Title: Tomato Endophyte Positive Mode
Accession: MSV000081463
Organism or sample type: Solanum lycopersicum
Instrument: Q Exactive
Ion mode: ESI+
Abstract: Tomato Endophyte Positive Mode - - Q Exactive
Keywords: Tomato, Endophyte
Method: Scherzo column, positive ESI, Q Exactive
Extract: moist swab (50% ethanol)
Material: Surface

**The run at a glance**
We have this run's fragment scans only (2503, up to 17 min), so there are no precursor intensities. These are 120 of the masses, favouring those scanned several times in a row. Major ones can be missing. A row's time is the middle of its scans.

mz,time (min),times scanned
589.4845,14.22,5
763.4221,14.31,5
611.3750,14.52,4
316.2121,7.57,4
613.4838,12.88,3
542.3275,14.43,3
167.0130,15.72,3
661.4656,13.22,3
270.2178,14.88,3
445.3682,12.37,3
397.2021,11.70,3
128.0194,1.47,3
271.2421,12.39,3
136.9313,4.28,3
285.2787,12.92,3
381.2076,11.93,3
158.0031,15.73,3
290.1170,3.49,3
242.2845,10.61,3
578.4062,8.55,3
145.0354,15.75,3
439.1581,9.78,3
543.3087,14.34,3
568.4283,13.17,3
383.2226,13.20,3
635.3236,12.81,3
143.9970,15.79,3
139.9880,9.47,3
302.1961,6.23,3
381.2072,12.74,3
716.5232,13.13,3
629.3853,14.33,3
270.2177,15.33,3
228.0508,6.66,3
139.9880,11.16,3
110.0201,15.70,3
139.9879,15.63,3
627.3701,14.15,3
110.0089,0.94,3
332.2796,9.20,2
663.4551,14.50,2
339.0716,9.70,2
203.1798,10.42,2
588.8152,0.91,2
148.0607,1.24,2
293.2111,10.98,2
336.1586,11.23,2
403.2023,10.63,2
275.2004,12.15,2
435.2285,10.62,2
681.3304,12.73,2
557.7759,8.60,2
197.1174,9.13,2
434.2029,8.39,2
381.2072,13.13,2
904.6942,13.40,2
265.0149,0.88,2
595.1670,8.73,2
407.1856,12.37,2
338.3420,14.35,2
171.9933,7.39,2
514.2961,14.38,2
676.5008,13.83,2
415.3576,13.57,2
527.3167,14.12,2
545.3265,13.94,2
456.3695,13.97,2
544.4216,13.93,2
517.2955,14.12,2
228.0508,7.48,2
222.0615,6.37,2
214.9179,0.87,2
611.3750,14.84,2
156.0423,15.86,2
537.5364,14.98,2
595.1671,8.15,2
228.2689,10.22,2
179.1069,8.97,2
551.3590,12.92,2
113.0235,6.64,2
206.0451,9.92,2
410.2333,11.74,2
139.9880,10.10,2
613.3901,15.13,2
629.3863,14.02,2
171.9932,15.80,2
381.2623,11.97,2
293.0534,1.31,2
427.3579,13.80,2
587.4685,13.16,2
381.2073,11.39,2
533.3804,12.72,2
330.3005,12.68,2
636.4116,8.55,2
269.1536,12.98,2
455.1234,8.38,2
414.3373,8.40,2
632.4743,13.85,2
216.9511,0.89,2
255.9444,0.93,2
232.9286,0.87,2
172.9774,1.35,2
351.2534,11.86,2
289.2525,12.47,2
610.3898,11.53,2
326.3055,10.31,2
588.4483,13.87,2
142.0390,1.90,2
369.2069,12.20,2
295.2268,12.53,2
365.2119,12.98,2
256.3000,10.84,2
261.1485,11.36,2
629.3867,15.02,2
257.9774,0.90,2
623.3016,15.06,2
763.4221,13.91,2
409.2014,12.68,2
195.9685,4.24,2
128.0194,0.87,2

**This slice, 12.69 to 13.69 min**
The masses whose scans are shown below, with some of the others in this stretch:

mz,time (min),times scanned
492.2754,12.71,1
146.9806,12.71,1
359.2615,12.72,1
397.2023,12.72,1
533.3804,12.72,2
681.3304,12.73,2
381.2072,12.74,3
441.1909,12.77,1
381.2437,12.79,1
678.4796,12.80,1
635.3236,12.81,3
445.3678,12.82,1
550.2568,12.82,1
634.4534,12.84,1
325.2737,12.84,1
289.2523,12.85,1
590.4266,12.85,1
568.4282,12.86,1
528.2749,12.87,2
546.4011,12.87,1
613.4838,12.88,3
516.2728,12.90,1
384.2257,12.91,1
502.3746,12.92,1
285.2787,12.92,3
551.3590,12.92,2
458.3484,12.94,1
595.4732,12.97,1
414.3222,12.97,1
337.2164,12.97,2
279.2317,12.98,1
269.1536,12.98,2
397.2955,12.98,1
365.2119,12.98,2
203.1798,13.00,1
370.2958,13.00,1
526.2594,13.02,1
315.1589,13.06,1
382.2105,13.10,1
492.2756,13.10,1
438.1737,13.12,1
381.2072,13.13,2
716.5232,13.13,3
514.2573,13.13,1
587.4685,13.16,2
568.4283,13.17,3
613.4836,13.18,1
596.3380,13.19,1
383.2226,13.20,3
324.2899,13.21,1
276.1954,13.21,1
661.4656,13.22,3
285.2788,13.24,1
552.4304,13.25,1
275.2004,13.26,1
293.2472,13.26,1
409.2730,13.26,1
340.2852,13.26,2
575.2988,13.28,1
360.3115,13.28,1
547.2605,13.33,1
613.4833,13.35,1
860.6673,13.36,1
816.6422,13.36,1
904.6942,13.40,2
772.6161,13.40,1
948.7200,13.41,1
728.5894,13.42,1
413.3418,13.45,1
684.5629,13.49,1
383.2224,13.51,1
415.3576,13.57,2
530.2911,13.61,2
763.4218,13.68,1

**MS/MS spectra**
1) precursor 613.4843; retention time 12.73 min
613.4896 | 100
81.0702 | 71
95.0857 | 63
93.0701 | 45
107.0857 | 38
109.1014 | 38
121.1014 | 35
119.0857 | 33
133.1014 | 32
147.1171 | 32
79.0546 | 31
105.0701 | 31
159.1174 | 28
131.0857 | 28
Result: Fragments: 95.0857 C7H11+, 93.0701 C7H9+, 81.0702 C6H9+. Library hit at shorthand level: DG 36:6 | C39H64O5 | [M+H]+. Only the total of carbons and double bonds is known. Class: diacylglycerol.

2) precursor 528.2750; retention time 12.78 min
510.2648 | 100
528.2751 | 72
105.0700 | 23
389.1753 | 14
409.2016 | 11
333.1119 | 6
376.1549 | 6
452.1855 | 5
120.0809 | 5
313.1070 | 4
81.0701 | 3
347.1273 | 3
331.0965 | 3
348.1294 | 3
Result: Precursor ion composition C33H38NO5+; no structure assigned.

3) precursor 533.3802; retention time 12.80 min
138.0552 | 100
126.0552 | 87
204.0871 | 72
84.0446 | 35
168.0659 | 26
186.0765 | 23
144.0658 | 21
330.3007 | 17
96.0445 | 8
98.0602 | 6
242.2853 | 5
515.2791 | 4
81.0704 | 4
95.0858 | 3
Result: Losses from the precursor: C8H13NO5 to 330.3007. Peaks explained: 204.0871 C8H14NO5+, 138.0552 C7H8NO2+, 126.0552 C6H8NO2+, 84.0446 C4H6NO+. Tentatively Deinococcucin A, CCCCCCCCCCCCCCCCNC(=O)C(O)COC1OC(CO)C(O)C(O)C1NC(C)=O or a related isomer (C27H52N2O8, [M+H]+). Likely class: Organooxygen compounds.

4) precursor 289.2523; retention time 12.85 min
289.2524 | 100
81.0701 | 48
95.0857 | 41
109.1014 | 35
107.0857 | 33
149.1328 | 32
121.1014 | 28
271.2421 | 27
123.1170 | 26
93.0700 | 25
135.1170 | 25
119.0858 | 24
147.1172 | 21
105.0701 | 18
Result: Ion formula C20H33O+; adduct and structure open.

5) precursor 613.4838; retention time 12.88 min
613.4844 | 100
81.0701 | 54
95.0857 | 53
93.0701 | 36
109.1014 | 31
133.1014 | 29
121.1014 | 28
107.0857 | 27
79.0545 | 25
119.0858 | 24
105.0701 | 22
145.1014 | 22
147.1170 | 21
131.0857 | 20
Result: C39H65O5+; most likely C39H64O5 as [M+H]+. No structure assigned. Likely class: Glycerolipids.

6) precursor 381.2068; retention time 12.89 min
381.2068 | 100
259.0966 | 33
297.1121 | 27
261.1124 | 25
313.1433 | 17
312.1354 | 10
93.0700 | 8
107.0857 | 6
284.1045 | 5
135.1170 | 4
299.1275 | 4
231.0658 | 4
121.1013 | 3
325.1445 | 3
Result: Fragments: 297.1121 C18H17O4+, 259.0966 C15H15O4+. Ion formula probably C24H29O4+.

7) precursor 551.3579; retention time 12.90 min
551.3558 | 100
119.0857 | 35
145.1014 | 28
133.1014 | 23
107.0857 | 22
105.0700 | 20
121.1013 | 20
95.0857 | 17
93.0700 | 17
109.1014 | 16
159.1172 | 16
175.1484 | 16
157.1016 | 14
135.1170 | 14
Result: Ion formula probably C29H52NaO8+. Another ion of the same compound would help confirm this.

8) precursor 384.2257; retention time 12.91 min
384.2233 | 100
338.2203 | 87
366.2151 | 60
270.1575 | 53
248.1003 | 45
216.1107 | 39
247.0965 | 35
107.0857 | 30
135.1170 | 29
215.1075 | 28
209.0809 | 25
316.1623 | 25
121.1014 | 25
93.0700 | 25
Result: Losses from the precursor: H2O to 366.2151, CH2O2 to 338.2203, C5H8 to 316.1623. Low-mass fragments fit 135.1170 C10H15+, 121.1014 C9H13+, 107.0857 C8H11+, 93.0700 C7H9+. Formula candidates: C20H31N3NaO3+ 0.14. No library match.

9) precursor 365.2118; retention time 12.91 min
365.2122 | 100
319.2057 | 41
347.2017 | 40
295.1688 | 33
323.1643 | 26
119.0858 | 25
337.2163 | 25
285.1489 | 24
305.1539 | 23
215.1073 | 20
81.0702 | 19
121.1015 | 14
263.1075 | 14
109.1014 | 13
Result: Ion formula probably C24H29O3+.

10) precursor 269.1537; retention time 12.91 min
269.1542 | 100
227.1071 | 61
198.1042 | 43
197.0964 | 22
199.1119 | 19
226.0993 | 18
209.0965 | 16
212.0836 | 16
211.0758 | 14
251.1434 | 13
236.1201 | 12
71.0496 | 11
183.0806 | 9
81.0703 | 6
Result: Ion formula C18H21O2+; adduct and structure open.

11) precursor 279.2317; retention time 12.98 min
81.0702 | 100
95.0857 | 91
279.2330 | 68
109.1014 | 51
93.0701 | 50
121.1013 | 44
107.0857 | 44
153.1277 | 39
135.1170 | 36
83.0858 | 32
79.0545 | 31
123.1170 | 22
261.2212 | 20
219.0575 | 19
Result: Ion formula C18H31O2+; adduct and structure open. Likely class: Fatty Acyls.

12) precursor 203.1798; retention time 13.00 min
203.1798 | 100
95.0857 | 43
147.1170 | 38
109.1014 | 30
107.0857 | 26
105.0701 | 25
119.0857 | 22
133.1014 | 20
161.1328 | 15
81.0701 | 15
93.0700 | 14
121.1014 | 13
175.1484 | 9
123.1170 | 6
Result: Ion formula C15H23+; adduct and structure open.

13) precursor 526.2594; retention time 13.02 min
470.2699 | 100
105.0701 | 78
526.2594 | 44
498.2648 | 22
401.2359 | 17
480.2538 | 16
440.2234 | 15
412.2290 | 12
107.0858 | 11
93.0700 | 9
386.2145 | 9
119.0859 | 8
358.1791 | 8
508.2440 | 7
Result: Losses from the precursor: CO to 498.2648, CH2O2 to 480.2538. Ion formula probably C33H36NO5+.

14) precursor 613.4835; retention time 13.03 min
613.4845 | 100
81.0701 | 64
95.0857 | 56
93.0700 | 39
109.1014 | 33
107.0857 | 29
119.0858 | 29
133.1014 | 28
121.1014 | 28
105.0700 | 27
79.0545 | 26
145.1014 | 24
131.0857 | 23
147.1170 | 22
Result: C39H65O5+; most likely C39H64O5 as [M+H]+. No structure assigned. Likely class: Glycerolipids.

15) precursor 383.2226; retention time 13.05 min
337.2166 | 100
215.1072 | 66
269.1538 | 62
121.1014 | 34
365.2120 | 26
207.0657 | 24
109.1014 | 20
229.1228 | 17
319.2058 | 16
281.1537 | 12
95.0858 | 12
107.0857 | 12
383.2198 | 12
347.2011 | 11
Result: Fragments: 337.2166 C23H29O2+, 269.1538 C18H21O2+, 215.1072 C14H15O2+. The ion is best explained as C24H31O4+.

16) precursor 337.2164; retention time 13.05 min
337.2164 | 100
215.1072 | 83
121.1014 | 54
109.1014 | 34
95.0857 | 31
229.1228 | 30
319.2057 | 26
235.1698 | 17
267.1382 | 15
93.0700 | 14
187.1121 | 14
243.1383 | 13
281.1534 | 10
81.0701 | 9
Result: Ion formula C23H29O2+; adduct and structure open.

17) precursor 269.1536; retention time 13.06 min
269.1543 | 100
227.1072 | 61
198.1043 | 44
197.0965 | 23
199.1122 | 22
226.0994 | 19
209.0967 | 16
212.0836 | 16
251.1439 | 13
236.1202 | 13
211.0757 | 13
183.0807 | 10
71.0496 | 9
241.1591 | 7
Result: Ion formula C18H21O2+; adduct and structure open.

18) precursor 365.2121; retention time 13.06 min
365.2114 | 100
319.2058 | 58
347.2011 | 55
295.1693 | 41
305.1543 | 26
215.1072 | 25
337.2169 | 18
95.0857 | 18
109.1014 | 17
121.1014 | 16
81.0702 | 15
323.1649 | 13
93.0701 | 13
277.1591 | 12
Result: Fragments: 347.2011 C24H27O2+, 319.2058 C23H27O+, 305.1543 C21H21O2+, 295.1693 C20H23O2+. Ion formula probably C24H29O3+.

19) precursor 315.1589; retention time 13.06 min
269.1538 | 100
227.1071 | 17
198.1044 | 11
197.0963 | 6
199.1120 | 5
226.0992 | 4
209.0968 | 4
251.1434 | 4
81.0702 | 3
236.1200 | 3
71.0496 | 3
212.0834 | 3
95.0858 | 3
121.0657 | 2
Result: C19H23O4+; most likely C19H22O4 as [M+H]+. No structure assigned.

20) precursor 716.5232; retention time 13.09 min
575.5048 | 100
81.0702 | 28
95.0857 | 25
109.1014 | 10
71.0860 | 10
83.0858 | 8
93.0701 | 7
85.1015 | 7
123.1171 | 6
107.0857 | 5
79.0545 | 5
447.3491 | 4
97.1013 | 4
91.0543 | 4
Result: Level 3: PE 34:2 | C39H74NO8P | [M+H]+. Only the total of carbons and double bonds is known.

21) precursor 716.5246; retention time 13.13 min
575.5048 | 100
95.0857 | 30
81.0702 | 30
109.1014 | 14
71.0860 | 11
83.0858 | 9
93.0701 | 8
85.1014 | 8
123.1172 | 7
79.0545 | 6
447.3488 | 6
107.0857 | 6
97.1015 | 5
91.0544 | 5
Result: [M+H]+ of PE 34:2, C39H74NO8P (rule-based lipid annotation). Sum composition; the individual chains are not resolved.

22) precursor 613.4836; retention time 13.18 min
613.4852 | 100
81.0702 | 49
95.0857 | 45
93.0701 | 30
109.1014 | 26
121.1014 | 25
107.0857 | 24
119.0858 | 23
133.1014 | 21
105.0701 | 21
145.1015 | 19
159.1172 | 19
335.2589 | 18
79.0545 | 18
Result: C39H65O5+; most likely C39H64O5 as [M+H]+. No structure assigned. Likely class: Glycerolipids.

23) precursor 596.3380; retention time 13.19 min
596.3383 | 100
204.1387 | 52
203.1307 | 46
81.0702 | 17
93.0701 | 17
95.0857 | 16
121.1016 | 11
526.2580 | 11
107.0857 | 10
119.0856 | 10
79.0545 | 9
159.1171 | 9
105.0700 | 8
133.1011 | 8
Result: Low-mass fragments fit 121.1016 C9H13+, 107.0857 C8H11+, 95.0857 C7H11+, 93.0701 C7H9+, 81.0702 C6H9+. Formula candidates: C38H46NO5+ 0.41. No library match.

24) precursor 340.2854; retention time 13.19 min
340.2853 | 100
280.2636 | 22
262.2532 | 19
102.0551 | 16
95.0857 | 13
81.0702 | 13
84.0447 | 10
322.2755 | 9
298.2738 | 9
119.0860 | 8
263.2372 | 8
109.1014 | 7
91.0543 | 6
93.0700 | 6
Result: Ion formula C20H38NO3+; adduct and structure open.

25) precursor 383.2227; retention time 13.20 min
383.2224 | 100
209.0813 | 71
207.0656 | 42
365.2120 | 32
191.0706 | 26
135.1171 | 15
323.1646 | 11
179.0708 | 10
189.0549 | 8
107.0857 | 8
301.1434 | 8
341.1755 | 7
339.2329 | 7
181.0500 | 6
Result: Peaks explained: 209.0813 C11H13O4+, 207.0656 C11H11O4+. The ion is best explained as C24H31O4+.

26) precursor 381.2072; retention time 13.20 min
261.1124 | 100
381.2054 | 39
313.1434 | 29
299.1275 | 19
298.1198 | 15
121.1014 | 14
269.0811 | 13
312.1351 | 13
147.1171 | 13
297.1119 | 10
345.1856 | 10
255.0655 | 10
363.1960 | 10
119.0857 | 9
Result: Precursor ion composition C24H29O4+; no structure assigned.

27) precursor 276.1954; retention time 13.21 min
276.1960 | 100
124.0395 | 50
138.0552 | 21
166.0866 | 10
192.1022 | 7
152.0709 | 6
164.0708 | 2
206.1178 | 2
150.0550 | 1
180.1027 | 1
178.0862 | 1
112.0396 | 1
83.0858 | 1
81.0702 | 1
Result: C17H26NO2+; most likely C17H25NO2 as [M+H]+. No structure assigned.
Possible structures for C17H25NO2 [M+H]+ (probability):
CCC1Oc2cc[nH]c(=O)c2C2C(C)CC(C)CC12C: 0.20
CC1CC(C)C2c3c(ccn(O)c3=O)CC(C)C2(C)C1: 0.09
not listed: 0.71

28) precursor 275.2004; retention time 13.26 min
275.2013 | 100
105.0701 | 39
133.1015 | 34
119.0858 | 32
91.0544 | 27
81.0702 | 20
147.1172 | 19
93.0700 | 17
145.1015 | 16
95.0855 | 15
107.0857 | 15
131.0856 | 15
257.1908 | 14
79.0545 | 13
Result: Ion formula C18H27O2+; adduct and structure open. Likely class: Fatty Acyls.

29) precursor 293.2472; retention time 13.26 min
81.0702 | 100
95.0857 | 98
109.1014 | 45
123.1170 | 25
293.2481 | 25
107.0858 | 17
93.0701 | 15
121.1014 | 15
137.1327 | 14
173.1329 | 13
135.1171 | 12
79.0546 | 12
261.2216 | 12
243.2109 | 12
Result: C19H33O2+; most likely C19H32O2 as [M+H]+. No structure assigned. Likely class: Fatty Acyls.

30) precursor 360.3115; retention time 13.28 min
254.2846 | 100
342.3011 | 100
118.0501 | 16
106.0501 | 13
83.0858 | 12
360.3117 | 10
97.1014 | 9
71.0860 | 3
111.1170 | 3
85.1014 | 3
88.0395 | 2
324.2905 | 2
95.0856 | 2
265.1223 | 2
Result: Fragments: 342.3011 C20H40NO3+, 254.2846 C17H36N+. C20H42NO4+; most likely C20H41NO4 as [M+H]+. No structure assigned.

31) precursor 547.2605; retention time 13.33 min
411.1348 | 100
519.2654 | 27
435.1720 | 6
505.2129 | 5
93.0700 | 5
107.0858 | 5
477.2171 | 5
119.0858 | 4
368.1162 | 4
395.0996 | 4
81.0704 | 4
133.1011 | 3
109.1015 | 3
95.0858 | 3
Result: Losses from the precursor: CO to 519.2654. Low-mass fragments fit 93.0700 C7H9+. No confident formula. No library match.

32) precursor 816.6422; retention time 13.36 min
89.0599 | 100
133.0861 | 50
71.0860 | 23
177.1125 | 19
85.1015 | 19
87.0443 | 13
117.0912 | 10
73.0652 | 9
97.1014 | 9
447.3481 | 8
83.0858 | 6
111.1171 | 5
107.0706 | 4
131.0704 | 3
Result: Assigned ions: 133.0861 C6H13O3+, 89.0599 C4H9O2+. C42H90NO13+; most likely C42H86O13 as [M+NH4]+. No structure assigned. Likely class: Organooxygen compounds.
Possible structures for C42H86O13 [M+NH4]+ (probability):
CCCCCCCCCCCCCCCCCCOCCOCCOCCOCCOCCOCCOCCOCCOCCOCCOCCOCCO: 0.49
not listed: 0.51

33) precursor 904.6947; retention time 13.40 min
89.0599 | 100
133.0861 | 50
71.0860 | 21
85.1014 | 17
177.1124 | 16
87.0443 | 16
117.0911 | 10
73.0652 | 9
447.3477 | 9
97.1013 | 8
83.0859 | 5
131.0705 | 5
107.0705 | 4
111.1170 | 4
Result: C46H98NO15+; most likely C46H94O15 as [M+NH4]+. No structure assigned. Likely class: Organooxygen compounds.
Possible structures for C46H94O15 [M+NH4]+ (probability):
CCCCCCCCCCCCCCCCCCOCCOCCOCCOCCOCCOCCOCCOCCOCCOCCOCCOCCOCCOCCO: 0.49
not listed: 0.51

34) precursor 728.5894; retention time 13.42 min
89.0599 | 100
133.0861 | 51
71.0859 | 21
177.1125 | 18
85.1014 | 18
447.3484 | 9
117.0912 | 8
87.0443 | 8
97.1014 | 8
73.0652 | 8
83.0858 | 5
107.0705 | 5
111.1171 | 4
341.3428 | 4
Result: Tentatively CCCCCCCCCCCCCCCCCCOCCOCCOCCOCCOCCOCCOCCOCCOCCOCCO or a related isomer (C38H78O11, [M+NH4]+). Likely class: Organooxygen compounds.

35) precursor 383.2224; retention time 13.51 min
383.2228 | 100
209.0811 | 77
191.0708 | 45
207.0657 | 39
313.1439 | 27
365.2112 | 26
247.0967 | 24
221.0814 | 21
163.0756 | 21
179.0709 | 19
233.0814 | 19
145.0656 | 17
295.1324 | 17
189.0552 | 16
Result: Fragments: 365.2112 C24H29O3+, 313.1439 C19H21O4+, 247.0967 C14H15O4+, 209.0811 C11H13O4+, 207.0657 C11H11O4+, 191.0708 C11H11O3+. Precursor ion composition C24H31O4+; no structure assigned.

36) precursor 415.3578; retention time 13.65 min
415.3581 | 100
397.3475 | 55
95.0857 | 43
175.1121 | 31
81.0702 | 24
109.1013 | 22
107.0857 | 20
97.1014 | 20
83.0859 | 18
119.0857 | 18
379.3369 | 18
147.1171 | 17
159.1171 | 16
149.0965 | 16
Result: Level 3: related to the [M+H-H2O]+ ion of cholestan-6-oxo-3,5-diol (LMST01010126), CC(C)CCCC(C)C1CCC2C3CC(=O)C4(O)CC(O)CCC4(C)C3CCC12C, with +CH2 (+14.0157 Da). Ion formula C28H47O2+. Reads as one more CH2 (methylated form or homolog). The link is tentative.

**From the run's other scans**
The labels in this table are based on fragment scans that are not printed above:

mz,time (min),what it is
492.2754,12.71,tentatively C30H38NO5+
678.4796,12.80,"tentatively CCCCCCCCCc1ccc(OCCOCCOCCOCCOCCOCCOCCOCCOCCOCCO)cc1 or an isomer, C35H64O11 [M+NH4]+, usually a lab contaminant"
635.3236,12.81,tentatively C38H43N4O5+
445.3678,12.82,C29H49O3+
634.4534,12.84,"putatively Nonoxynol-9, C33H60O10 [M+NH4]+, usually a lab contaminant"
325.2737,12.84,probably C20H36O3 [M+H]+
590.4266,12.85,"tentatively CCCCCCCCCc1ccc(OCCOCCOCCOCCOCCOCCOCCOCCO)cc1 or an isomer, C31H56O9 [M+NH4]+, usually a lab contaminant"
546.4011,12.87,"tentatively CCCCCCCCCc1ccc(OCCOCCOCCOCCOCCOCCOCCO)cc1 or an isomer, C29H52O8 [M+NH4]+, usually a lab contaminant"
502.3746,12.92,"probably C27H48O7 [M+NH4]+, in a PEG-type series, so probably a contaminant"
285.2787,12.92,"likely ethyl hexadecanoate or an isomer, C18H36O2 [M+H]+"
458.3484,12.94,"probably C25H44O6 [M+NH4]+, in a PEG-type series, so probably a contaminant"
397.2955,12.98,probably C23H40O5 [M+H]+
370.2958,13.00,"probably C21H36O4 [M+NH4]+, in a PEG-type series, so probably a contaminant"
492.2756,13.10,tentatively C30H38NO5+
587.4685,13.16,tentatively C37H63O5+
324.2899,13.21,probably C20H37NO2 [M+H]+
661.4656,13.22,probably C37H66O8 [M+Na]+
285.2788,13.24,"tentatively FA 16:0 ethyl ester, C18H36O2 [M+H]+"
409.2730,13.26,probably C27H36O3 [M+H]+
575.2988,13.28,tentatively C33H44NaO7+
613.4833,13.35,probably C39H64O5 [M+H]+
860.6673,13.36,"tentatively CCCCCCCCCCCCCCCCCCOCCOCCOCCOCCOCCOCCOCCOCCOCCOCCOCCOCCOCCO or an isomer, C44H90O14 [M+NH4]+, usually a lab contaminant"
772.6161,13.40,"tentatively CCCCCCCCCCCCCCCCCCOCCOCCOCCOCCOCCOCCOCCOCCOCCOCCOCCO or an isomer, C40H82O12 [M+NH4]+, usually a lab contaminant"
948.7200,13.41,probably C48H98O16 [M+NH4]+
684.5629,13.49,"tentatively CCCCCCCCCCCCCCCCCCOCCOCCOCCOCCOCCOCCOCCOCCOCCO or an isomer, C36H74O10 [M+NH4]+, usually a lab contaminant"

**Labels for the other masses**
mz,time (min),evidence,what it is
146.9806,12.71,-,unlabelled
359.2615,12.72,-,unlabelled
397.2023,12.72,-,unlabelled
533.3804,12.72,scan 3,"tentatively Deinococcucin A or an isomer, C27H52N2O8 [M+H]+"
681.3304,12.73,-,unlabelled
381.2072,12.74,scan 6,tentatively C24H29O4+
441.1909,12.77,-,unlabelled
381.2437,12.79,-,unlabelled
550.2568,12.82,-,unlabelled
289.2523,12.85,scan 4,C20H33O+
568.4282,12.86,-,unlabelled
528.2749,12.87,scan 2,C33H38NO5+
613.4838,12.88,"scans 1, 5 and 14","putatively DG 36:6, C39H64O5 [M+H]+"
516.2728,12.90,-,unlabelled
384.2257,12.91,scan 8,unlabelled
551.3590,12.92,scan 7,tentatively C29H52NaO8+
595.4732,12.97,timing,probably [M+H-H2O]+ of the molecule that gives 613.4838 (putatively DG 36:6)
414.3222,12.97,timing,probably [M+NH4]+ of the molecule that gives 397.2955 (C23H40O5)
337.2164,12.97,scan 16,C23H29O2+
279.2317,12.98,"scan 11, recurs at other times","C18H31O2+ (perhaps background, or a peak's tail)"
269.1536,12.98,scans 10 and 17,C18H21O2+
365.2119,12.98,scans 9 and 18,tentatively C24H29O3+
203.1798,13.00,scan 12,C15H23+
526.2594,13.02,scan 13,tentatively C33H36NO5+
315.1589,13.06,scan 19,probably C19H22O4 [M+H]+
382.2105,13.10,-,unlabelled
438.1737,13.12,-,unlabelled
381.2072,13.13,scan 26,C24H29O4+
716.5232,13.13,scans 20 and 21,"PE 34:2, C39H74NO8P [M+H]+"
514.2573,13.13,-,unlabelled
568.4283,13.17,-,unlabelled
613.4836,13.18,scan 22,probably C39H64O5 [M+H]+
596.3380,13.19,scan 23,unlabelled
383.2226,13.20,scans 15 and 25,C24H31O4+
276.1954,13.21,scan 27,probably C17H25NO2 [M+H]+
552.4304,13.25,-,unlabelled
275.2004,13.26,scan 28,C18H27O2+
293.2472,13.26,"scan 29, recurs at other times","probably C19H32O2 [M+H]+ (perhaps background, or a peak's tail)"
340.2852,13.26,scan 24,C20H38NO3+
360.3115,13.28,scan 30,probably C20H41NO4 [M+H]+
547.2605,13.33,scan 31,unlabelled
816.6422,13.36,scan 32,probably C42H86O13 [M+NH4]+
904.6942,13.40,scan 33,probably C46H94O15 [M+NH4]+
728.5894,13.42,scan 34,"tentatively CCCCCCCCCCCCCCCCCCOCCOCCOCCOCCOCCOCCOCCOCCOCCOCCO or an isomer, C38H78O11 [M+NH4]+, usually a lab contaminant"
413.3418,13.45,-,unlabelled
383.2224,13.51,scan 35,C24H31O4+
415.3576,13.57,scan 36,C28H47O2+
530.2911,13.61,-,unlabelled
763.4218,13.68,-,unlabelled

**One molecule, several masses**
- At 12.88 min, 2 masses probably come from one molecule, putatively DG 36:6 (C39H64O5): 613.4838 [M+H]+ and 595.4732 [M+H-H2O]+.
- At 12.98 min, 2 masses probably come from one molecule, C23H40O5: 397.2955 [M+H]+ and 414.3222 [M+NH4]+.